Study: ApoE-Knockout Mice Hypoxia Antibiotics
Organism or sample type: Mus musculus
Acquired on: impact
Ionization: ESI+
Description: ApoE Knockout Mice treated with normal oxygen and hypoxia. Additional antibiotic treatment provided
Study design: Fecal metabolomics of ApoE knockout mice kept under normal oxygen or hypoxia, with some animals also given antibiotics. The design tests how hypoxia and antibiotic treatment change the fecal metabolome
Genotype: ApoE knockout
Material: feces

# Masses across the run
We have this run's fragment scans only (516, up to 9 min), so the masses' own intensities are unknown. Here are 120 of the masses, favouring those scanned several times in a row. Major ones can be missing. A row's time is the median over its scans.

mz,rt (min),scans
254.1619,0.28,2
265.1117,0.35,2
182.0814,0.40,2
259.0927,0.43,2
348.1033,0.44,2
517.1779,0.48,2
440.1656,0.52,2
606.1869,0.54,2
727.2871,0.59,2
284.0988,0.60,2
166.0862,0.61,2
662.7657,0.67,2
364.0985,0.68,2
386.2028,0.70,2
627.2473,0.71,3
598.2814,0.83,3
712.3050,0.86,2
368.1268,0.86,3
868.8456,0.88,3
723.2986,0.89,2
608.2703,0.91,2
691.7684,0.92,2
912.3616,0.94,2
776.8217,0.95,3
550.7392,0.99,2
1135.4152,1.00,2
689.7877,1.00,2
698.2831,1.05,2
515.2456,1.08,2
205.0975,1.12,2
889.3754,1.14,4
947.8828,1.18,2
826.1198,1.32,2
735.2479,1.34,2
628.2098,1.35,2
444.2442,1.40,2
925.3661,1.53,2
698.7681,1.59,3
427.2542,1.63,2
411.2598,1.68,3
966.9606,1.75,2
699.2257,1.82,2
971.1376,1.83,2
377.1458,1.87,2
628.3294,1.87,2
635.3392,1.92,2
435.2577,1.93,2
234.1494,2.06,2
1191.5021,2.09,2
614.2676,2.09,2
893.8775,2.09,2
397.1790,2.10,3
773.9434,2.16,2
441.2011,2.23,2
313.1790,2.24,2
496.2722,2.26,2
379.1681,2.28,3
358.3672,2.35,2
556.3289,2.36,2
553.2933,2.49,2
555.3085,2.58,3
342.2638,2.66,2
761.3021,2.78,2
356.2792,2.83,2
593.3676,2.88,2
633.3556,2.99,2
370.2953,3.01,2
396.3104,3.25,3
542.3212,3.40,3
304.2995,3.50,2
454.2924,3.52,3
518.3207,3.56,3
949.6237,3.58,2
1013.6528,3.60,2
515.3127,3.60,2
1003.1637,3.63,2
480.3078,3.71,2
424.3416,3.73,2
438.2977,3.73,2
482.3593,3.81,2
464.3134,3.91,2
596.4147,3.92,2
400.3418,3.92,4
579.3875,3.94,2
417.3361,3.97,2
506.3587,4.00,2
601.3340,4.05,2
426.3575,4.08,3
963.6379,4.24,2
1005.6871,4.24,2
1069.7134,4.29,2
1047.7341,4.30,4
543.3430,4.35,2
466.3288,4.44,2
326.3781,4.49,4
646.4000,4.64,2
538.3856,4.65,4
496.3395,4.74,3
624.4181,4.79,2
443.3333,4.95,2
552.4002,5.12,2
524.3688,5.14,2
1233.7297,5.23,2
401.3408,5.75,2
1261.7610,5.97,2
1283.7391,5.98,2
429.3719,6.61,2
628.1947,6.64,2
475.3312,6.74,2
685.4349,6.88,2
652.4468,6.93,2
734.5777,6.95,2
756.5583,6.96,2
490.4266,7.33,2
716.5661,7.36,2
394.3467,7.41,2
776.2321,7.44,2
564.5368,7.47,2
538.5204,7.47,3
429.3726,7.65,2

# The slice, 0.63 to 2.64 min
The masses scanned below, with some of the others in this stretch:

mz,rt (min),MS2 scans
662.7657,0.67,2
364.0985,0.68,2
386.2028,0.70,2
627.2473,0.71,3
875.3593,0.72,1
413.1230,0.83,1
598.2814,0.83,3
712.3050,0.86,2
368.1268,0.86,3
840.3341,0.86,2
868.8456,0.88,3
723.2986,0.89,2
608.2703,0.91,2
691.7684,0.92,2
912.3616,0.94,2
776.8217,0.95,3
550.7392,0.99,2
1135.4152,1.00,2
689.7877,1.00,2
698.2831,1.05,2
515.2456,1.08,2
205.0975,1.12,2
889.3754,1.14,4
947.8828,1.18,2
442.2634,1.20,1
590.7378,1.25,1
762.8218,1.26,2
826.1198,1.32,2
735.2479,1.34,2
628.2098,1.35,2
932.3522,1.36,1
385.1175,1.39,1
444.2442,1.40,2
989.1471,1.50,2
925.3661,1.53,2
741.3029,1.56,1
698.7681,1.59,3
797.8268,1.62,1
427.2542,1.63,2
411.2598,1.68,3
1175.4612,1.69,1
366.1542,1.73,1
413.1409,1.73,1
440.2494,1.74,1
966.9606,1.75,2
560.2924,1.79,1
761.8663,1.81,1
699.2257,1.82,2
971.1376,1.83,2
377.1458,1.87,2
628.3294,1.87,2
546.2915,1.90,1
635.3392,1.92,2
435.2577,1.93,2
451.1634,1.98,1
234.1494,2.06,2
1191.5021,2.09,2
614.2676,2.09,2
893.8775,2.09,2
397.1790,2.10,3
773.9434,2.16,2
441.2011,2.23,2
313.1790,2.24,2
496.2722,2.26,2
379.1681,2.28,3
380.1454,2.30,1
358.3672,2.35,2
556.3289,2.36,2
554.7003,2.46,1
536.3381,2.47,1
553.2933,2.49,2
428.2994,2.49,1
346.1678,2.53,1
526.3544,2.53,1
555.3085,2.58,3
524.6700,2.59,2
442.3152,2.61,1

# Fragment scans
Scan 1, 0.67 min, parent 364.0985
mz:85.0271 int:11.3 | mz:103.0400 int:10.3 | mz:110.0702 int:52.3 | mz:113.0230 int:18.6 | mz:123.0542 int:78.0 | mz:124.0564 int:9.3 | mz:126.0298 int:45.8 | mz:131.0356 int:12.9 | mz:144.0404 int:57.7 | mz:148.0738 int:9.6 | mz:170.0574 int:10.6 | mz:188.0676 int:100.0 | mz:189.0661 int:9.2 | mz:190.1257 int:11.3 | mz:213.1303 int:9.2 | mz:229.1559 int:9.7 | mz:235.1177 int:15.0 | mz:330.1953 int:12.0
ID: C12H18N3O10+; most likely C12H17N3O10 as [M+H]+. No structure assigned. A better scan would help confirm this.
Ranked candidates for C12H17N3O10 [M+H]+:
- O=C(O)C1OC(OCCn2c([N+](=O)[O-])cnc2CO)C(O)C(O)C1O (0.25)
- O=C(O)C1OC(OCc2ncc([N+](=O)[O-])n2CCO)C(O)C(O)C1O (in silico) (0.04)
- none of these (0.71)
Assigned peaks:
- m/z 189.0661 C10H9N2O2+
- m/z 170.0574 C8H10O4+•
- m/z 144.0404 C4H6N3O3+
- m/z 131.0356 C8H5NO+•
- m/z 126.0298 C4H4N3O2+
- m/z 113.0230 C5H5O3+
- m/z 110.0702 C5H8N3+

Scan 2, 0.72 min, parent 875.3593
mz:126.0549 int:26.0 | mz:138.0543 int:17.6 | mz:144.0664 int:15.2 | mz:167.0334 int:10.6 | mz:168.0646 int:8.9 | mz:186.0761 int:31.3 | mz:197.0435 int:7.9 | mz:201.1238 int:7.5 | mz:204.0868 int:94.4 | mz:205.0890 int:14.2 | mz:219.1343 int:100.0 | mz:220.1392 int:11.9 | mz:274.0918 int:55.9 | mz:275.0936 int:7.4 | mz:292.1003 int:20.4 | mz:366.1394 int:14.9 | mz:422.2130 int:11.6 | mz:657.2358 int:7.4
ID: Tentative composition C34H59N4O22+.
Assigned peaks:
- m/z 657.2358 C25H41N2O18+
- m/z 422.2130 C17H32N3O9+
- m/z 366.1394 C14H24NO10+
- m/z 292.1003 C9H16N4O7+•
- m/z 274.0918 C11H16NO7+
- m/z 219.1343 C9H19N2O4+
- m/z 204.0868 C8H14NO5+
- m/z 201.1238 C9H17N2O3+
- m/z 197.0435 C9H9O5+
- m/z 186.0761 C8H12NO4+
- m/z 168.0646 C8H10NO3+
- m/z 167.0334 C8H7O4+
- m/z 144.0664 C6H10NO3+
- m/z 138.0543 C7H8NO2+
- m/z 126.0549 C6H8NO2+

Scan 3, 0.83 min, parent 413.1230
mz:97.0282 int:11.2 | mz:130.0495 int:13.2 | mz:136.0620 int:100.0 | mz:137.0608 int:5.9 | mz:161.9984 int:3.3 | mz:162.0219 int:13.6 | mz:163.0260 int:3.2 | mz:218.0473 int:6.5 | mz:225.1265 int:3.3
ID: C15H21N6O6S+; most likely C15H20N6O6S as [M+H]+. No structure assigned.
Ranked candidates for C15H20N6O6S [M+H]+:
- CC(=O)NC(CSCC1OC(n2cnc3c(N)ncnc32)C(O)C1O)C(=O)O (in silico) (0.21)
- none of these (0.79)
Assigned peaks:
- m/z 162.0219 C5H8NO3S+
- m/z 136.0620 C5H6N5+
- m/z 130.0495 C5H8NO3+
- m/z 97.0282 C5H5O2+

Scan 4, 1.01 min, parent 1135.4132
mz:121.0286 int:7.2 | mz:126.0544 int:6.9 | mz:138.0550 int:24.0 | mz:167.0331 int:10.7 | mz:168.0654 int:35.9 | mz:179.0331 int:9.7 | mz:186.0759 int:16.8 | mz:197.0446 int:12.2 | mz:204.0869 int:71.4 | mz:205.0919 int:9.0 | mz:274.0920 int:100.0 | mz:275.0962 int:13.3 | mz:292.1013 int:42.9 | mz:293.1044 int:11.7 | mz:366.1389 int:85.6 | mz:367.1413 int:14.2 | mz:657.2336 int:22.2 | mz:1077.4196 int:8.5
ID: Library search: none. No confident formula. By mass alone: 168.0654 C8H10NO3+, 138.0550 C7H8NO2+, 126.0544 C6H8NO2+.

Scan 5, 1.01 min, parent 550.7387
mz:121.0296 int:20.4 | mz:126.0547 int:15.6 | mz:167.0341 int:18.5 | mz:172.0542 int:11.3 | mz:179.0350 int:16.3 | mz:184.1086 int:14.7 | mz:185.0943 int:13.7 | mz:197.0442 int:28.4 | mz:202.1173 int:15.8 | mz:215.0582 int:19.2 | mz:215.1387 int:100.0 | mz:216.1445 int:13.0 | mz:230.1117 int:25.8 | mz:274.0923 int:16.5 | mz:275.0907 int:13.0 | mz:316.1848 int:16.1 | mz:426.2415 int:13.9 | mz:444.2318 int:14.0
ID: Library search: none. No confident formula. By mass alone: 126.0547 C6H8NO2+.

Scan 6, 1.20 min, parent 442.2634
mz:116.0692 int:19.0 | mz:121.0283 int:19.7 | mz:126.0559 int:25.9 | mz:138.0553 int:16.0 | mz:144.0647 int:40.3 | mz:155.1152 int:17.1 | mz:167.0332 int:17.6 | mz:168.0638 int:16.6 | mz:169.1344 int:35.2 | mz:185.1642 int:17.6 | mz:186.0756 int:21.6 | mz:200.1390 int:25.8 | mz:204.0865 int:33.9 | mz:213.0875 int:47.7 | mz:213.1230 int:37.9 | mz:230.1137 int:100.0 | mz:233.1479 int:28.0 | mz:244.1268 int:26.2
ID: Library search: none. No confident formula. By mass alone: 138.0553 C7H8NO2+.

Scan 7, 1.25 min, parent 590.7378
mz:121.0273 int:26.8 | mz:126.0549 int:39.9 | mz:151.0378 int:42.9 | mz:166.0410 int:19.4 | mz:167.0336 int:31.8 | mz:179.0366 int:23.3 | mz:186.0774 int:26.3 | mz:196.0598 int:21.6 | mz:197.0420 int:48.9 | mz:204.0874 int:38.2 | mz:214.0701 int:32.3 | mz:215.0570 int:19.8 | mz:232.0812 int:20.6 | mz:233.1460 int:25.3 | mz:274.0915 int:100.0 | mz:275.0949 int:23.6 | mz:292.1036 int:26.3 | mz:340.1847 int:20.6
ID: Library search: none. No confident formula. By mass alone: 126.0549 C6H8NO2+.

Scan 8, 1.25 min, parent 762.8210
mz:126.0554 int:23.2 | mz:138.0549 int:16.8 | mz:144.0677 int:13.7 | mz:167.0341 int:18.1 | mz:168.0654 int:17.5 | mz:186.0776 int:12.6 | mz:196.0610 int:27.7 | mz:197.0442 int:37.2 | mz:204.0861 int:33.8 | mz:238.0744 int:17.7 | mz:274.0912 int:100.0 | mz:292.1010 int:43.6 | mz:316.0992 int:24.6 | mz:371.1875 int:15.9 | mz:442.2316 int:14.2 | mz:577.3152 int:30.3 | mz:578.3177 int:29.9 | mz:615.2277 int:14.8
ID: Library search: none. No confident formula. By mass alone: 168.0654 C8H10NO3+, 138.0549 C7H8NO2+.

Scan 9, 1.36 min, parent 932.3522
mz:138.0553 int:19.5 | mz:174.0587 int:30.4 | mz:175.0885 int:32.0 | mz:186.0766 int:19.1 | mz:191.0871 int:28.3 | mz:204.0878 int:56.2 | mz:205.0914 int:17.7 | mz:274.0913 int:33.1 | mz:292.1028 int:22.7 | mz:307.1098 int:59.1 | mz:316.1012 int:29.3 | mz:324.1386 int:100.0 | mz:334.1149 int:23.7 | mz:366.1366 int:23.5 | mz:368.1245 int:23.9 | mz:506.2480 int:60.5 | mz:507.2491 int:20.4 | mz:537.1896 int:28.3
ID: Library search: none. No confident formula. By mass alone: 138.0553 C7H8NO2+.

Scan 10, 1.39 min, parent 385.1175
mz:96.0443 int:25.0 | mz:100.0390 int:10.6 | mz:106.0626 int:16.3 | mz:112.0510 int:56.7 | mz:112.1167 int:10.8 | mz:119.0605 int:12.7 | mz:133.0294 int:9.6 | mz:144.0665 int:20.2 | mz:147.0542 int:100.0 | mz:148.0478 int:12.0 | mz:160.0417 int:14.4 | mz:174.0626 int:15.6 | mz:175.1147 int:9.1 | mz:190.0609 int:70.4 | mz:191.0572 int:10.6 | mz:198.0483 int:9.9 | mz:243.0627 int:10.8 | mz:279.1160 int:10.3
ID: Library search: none. No confident formula. By mass alone: 119.0605 C7H7N2+, 100.0390 C4H6NO2+, 96.0443 C5H6NO+.

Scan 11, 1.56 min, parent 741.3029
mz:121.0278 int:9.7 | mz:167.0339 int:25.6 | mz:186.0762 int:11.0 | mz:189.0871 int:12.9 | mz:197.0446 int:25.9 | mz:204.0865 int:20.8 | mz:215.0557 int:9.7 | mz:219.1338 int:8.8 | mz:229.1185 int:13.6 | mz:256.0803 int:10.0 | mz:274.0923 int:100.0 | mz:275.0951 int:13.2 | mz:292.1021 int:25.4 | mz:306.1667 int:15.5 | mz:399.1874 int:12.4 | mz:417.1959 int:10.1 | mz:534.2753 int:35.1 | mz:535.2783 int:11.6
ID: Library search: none. Ranked ion formulas (unconfirmed): C29H49N4O18+, score 0.19. By mass alone: 121.0278 C7H5O2+.

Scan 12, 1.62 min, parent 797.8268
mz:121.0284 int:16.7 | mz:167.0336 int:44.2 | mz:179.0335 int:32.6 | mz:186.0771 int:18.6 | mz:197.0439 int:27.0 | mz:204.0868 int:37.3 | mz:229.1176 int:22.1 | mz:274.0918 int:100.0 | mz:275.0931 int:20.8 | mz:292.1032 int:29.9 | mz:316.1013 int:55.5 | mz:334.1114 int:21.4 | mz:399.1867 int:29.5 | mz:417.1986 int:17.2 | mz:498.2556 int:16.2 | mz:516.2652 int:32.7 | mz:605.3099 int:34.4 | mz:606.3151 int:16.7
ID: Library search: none. No confident formula.

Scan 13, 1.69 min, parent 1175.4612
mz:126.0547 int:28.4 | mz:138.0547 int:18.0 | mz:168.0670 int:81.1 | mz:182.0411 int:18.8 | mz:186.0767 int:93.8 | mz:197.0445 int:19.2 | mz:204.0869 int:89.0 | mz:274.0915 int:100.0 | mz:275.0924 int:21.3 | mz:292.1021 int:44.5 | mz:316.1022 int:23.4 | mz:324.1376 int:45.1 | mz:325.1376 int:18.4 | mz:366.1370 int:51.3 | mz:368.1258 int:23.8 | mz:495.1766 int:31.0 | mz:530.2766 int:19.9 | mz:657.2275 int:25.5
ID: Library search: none. No confident formula. By mass alone: 138.0547 C7H8NO2+, 126.0547 C6H8NO2+.

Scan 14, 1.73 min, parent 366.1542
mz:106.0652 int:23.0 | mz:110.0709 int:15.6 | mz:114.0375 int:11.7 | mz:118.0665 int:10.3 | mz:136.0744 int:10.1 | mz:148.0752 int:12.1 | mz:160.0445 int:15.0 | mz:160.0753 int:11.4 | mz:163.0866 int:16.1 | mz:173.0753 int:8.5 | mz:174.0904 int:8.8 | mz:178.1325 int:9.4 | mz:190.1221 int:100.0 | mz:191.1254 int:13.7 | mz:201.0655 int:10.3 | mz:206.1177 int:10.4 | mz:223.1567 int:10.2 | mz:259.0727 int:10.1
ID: Tentative composition C18H24NO7+.
Ranked candidates for C18H23NO7 [M+H]+:
- CC(C)CC1=CC2C(OC(=O)C3OC(O)(CO)C(O)C3O)=CN=C2C=C1 (0.10)
- none of these (0.90)
Assigned peaks:
- m/z 223.1567 C13H21NO2+•
- m/z 206.1177 C12H16NO2+
- m/z 190.1221 C12H16NO+
- m/z 174.0904 C11H12NO+
- m/z 160.0753 C10H10NO+
- m/z 148.0752 C9H10NO+
- m/z 106.0652 C7H8N+

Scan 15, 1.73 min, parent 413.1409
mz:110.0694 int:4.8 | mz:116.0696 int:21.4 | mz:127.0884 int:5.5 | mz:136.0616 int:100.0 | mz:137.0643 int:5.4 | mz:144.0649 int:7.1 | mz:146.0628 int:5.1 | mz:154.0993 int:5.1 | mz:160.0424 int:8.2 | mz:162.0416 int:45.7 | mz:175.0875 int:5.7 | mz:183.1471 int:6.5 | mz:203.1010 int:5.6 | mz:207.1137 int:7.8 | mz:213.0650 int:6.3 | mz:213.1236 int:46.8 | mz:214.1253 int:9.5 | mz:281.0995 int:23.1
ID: [M+H]+ of C15H20N6O8, probably N6-Threonylcarbamoyladenosine, CC(O)C(NC(=O)Nc1ncnc2c1ncn2C1OC(CO)C(O)C1O)C(=O)O. Class: Purine nucleosides.
Ranked candidates for C15H20N6O8 [M+H]+:
- N6-Threonylcarbamoyladenosine, CC(O)C(NC(=O)Nc1ncnc2c1ncn2C1OC(CO)C(O)C1O)C(=O)O (0.78)
- none of these (0.22)
Assigned peaks:
- m/z 281.0995 C10H13N6O4+
- m/z 213.1236 C10H17N2O3+
- m/z 213.0650 C12H9N2O2+
- m/z 162.0416 C6H4N5O+
- m/z 144.0649 C6H10NO3+
- m/z 136.0616 C5H6N5+ protonated adenine
- m/z 116.0696 C5H10NO2+

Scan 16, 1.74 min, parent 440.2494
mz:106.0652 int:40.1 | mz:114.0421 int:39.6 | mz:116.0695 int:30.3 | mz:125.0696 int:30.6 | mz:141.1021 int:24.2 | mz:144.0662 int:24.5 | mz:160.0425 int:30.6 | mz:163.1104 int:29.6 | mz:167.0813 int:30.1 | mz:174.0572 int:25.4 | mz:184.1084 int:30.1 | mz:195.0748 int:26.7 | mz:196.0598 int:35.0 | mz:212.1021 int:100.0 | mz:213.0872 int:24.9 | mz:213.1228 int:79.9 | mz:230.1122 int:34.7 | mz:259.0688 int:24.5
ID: C20H34N5O6+; most likely C20H33N5O6 as [M+H]+. No structure assigned. A better scan would help confirm this.
Ranked candidates for C20H33N5O6 [M+H]+:
- CCC(C)C(N)C(=O)N1CCCC1C(=O)NC(CC(N)=O)C(=O)N1CCCC1C(=O)O (in silico) (0.06)
- CC(C)CC(N)C(=O)N1CCCC1C(=O)NC(CC(N)=O)C(=O)N1CCCC1C(=O)O (in silico) (0.04)
- none of these (0.90)
Assigned peaks:
- m/z 213.1228 C10H17N2O3+
- m/z 213.0872 C9H13N2O4+
- m/z 212.1021 C9H14N3O3+
- m/z 196.0598 C9H10NO4+
- m/z 195.0748 C7H9N5O2+•
- m/z 184.1084 C8H14N3O2+
- m/z 167.0813 C8H11N2O2+
- m/z 163.1104 C9H13N3+•
- m/z 144.0662 C6H10NO3+
- m/z 141.1021 C7H13N2O+
- m/z 106.0652 C7H8N+

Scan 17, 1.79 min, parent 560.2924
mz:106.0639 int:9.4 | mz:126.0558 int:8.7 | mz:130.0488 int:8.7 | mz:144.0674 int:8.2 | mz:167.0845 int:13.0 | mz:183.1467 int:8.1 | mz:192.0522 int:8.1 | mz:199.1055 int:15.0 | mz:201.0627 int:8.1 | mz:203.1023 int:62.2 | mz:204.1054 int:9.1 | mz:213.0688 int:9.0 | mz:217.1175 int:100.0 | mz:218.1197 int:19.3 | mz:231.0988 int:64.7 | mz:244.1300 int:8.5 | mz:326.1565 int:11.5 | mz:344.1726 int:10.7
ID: C24H42N5O10+; most likely C24H41N5O10 as [M+H]+. No structure assigned. Class: Polypeptides. A better scan would help confirm this.
Ranked candidates for C24H41N5O10 [M+H]+:
- CCC(C)C(NC(=O)C(CCC(=O)O)NC(=O)C(N)C(C)O)C(=O)N1CCCC1C(=O)NC(C(=O)O)C(C)O (in silico) (0.11)
- CC(C)CC(NC(=O)C(CCC(=O)O)NC(=O)C(N)C(C)O)C(=O)N1CCCC1C(=O)NC(C(=O)O)C(C)O (in silico) (0.07)
- none of these (0.82)
Assigned peaks:
- m/z 217.1175 C9H17N2O4+
- m/z 213.0688 C17H9+
- m/z 203.1023 C8H15N2O4+
- m/z 199.1055 C7H13N5O2+•
- m/z 192.0522 C7H6N5O2+
- m/z 167.0845 C13H11+
- m/z 126.0558 C6H8NO2+

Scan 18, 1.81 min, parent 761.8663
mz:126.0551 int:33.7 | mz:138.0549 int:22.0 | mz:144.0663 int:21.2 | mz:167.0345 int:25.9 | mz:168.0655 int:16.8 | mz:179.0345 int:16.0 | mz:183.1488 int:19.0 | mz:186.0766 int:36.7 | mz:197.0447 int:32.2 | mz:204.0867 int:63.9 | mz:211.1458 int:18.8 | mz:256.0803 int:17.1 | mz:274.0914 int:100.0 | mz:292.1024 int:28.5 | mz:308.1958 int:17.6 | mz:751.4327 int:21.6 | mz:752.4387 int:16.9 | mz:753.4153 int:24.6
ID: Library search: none. No confident formula. By mass alone: 168.0655 C8H10NO3+, 138.0549 C7H8NO2+, 126.0551 C6H8NO2+.

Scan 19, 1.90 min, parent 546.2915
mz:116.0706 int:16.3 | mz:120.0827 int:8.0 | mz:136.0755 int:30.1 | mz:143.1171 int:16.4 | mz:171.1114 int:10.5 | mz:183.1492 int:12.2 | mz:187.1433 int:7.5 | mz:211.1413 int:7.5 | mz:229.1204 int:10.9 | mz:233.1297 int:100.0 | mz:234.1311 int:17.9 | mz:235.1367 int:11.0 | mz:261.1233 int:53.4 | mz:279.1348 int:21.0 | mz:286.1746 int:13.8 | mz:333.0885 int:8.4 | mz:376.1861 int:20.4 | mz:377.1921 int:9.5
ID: Composition C27H40N5O7+; not identified further.
Assigned peaks:
- m/z 376.1861 C19H26N3O5+
- m/z 261.1233 C14H17N2O3+
- m/z 229.1204 C13H15N3O+•
- m/z 187.1433 C9H19N2O2+
- m/z 183.1492 C10H19N2O+
- m/z 143.1171 C7H15N2O+
- m/z 136.0755 C8H10NO+
- m/z 116.0706 C5H10NO2+

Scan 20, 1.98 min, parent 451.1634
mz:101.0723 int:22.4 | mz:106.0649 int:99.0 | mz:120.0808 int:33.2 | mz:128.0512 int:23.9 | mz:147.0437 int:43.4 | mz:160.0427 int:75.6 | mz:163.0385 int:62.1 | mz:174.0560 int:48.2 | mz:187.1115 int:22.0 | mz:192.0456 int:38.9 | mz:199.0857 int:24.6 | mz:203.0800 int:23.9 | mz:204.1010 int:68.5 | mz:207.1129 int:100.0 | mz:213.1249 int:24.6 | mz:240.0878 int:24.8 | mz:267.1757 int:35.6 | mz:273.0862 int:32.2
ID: C20H27N4O6S+; most likely C20H26N4O6S as [M+H]+. No structure assigned. Class: Peptidomimetics. A better scan would help confirm this.
Ranked candidates for C20H26N4O6S [M+H]+:
- CC(O)C(N)C(=O)NC(C(=O)NC1C(=O)N2C1SC(C)(C)C2C(=O)O)c1ccccc1 (0.43)
- none of these (0.57)
Assigned peaks:
- m/z 213.1249 C13H15N3+•
- m/z 207.1129 C11H15N2O2+
- m/z 204.1010 C12H14NO2+
- m/z 187.1115 C13H15O+
- m/z 163.0385 C9H7O3+
- m/z 160.0427 C6H10NO2S+
- m/z 147.0437 C9H7O2+
- m/z 120.0808 C8H10N+
- m/z 106.0649 C7H8N+

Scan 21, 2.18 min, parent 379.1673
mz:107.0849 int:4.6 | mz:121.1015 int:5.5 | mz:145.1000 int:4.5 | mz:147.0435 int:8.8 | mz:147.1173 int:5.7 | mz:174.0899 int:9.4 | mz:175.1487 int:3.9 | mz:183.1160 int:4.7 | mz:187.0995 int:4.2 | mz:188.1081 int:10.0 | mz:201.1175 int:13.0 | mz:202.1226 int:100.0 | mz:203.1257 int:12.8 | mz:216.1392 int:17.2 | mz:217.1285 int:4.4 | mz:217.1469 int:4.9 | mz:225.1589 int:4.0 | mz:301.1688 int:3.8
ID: C19H27N2O4S+; most likely C19H26N2O4S as [M+H]+. No structure assigned. A better scan would help confirm this.
Assigned peaks:
- m/z 225.1589 C12H21N2O2+
- m/z 202.1226 C13H16NO+
- m/z 183.1160 C14H15+
- m/z 147.1173 C11H15+
- m/z 147.0435 C9H7O2+
- m/z 121.1015 C9H13+
- m/z 107.0849 C8H11+

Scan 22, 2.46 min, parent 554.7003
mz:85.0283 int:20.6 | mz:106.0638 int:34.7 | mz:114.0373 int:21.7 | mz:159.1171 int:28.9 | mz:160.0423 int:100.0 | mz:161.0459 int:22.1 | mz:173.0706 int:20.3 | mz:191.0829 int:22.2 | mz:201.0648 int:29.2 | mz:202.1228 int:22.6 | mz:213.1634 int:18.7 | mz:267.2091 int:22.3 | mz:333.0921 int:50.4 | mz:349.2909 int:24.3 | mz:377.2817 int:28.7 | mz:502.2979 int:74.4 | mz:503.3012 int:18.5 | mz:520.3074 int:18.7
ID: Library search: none. No confident formula. By mass alone: 159.1171 C12H15+, 85.0283 C4H5O2+.

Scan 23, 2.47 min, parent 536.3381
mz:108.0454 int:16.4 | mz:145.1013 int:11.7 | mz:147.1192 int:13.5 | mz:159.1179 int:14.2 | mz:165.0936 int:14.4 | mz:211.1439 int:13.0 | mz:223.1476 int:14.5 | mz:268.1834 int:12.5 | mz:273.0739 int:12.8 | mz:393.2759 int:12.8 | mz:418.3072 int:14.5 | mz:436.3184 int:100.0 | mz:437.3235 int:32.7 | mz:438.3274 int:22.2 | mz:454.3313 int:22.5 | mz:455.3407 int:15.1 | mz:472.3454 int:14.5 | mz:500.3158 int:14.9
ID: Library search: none. No confident formula. By mass alone: 145.1013 C11H13+.

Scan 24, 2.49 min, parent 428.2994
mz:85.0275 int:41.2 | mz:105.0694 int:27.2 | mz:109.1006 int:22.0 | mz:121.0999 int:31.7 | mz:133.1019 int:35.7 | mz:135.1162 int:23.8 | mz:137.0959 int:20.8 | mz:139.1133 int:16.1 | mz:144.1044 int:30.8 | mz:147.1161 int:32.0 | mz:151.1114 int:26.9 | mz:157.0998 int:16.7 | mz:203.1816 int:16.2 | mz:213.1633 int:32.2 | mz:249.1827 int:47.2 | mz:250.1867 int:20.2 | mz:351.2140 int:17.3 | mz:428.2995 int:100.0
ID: Tentative composition C23H42NO6+. A better scan would help confirm this.

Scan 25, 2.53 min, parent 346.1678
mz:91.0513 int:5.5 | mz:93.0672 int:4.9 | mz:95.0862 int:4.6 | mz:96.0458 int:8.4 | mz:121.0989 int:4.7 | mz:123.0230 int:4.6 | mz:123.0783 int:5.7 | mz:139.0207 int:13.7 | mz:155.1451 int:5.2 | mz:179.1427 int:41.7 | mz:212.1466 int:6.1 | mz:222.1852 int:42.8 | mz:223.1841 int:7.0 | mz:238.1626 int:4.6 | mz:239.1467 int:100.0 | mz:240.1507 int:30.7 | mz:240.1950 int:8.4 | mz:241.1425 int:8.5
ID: C16H28NO5S+; most likely C16H27NO5S as [M+H]+. No structure assigned. A better scan would help confirm this.
Assigned peaks:
- m/z 241.1425 C13H21O4+
- m/z 240.1950 C14H26NO2+
- m/z 239.1467 C14H23OS+
- m/z 238.1626 C14H24NS+
- m/z 222.1852 C14H24NO+
- m/z 212.1466 C12H22NS+
- m/z 179.1427 C12H19O+
- m/z 139.0207 C7H7OS+
- m/z 95.0862 C7H11+

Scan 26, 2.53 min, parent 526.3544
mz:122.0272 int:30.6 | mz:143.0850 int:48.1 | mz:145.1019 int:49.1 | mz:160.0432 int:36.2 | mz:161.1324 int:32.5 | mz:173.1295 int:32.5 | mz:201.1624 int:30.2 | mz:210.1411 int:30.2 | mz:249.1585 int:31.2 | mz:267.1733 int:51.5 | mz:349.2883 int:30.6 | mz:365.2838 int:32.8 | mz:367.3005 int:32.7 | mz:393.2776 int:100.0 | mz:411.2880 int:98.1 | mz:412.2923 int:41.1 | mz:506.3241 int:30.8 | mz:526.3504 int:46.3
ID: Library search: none. No confident formula. By mass alone: 161.1324 C12H17+, 143.0850 C11H11+.

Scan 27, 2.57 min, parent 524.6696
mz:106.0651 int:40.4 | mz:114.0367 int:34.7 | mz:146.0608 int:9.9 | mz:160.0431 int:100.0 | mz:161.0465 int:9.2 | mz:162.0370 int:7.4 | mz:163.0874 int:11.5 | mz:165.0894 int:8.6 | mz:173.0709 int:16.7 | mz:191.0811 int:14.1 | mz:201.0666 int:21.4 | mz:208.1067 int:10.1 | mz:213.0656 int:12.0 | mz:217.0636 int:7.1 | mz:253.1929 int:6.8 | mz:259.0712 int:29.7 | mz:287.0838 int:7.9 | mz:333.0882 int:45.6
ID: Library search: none. No confident formula. By mass alone: 106.0651 C7H8N+.

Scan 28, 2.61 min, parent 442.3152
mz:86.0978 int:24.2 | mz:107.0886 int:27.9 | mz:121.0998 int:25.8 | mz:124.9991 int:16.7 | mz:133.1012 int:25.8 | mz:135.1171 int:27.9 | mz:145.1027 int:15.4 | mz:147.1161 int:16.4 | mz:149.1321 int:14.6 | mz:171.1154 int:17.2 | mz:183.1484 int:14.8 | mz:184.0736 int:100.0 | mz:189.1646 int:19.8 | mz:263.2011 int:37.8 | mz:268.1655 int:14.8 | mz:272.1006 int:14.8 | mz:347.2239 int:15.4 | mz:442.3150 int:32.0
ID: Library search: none. No confident formula. By mass alone: 149.1321 C11H17+, 135.1171 C10H15+, 133.1012 C10H13+.

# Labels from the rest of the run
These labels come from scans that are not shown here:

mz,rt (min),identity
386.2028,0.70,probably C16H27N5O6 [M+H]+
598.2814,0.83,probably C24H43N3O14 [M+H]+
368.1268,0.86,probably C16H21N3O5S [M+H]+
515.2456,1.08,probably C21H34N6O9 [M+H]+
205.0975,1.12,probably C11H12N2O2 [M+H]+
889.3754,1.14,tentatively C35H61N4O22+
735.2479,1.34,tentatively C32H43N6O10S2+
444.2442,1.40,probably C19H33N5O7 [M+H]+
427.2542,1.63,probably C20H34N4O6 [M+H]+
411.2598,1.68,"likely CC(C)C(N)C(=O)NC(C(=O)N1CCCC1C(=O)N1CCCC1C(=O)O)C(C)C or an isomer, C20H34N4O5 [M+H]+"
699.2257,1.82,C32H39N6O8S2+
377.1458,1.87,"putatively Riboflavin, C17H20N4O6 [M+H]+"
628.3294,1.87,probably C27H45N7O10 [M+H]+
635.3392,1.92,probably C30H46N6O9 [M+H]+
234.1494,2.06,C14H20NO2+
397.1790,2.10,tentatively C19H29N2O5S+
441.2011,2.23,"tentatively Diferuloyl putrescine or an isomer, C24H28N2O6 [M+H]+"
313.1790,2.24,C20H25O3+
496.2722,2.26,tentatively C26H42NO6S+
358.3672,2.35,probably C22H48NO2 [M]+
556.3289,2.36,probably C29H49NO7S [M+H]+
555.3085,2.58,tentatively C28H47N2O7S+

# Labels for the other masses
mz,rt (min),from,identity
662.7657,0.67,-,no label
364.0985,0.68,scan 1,probably C12H17N3O10 [M+H]+
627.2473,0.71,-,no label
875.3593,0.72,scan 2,tentatively C34H59N4O22+
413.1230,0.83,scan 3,probably C15H20N6O6S [M+H]+
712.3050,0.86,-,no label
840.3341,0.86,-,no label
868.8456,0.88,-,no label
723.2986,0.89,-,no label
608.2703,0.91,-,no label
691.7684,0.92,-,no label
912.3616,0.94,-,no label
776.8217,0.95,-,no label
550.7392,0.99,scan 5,no label
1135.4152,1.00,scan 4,no label
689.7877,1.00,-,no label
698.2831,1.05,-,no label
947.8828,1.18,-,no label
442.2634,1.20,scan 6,no label
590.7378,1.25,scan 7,no label
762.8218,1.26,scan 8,no label
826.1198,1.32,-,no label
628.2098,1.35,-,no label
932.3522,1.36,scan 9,no label
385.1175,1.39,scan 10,no label
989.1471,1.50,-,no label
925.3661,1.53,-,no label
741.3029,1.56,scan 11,no label
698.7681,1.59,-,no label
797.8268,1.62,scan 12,no label
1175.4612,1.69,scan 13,no label
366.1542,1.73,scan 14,tentatively C18H24NO7+
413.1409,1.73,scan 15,"likely N6-Threonylcarbamoyladenosine, C15H20N6O8 [M+H]+"
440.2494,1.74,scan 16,probably C20H33N5O6 [M+H]+
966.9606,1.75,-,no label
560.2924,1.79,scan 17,probably C24H41N5O10 [M+H]+
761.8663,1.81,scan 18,no label
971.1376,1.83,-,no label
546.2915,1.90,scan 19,C27H40N5O7+
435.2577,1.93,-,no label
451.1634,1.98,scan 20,probably C20H26N4O6S [M+H]+
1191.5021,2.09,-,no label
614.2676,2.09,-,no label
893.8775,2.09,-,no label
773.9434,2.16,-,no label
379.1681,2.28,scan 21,probably C19H26N2O4S [M+H]+
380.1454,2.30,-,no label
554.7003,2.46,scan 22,no label
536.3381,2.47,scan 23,no label
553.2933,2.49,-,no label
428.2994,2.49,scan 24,tentatively C23H42NO6+
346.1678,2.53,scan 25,probably C16H27NO5S [M+H]+
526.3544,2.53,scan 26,no label
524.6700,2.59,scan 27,no label
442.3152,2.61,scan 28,no label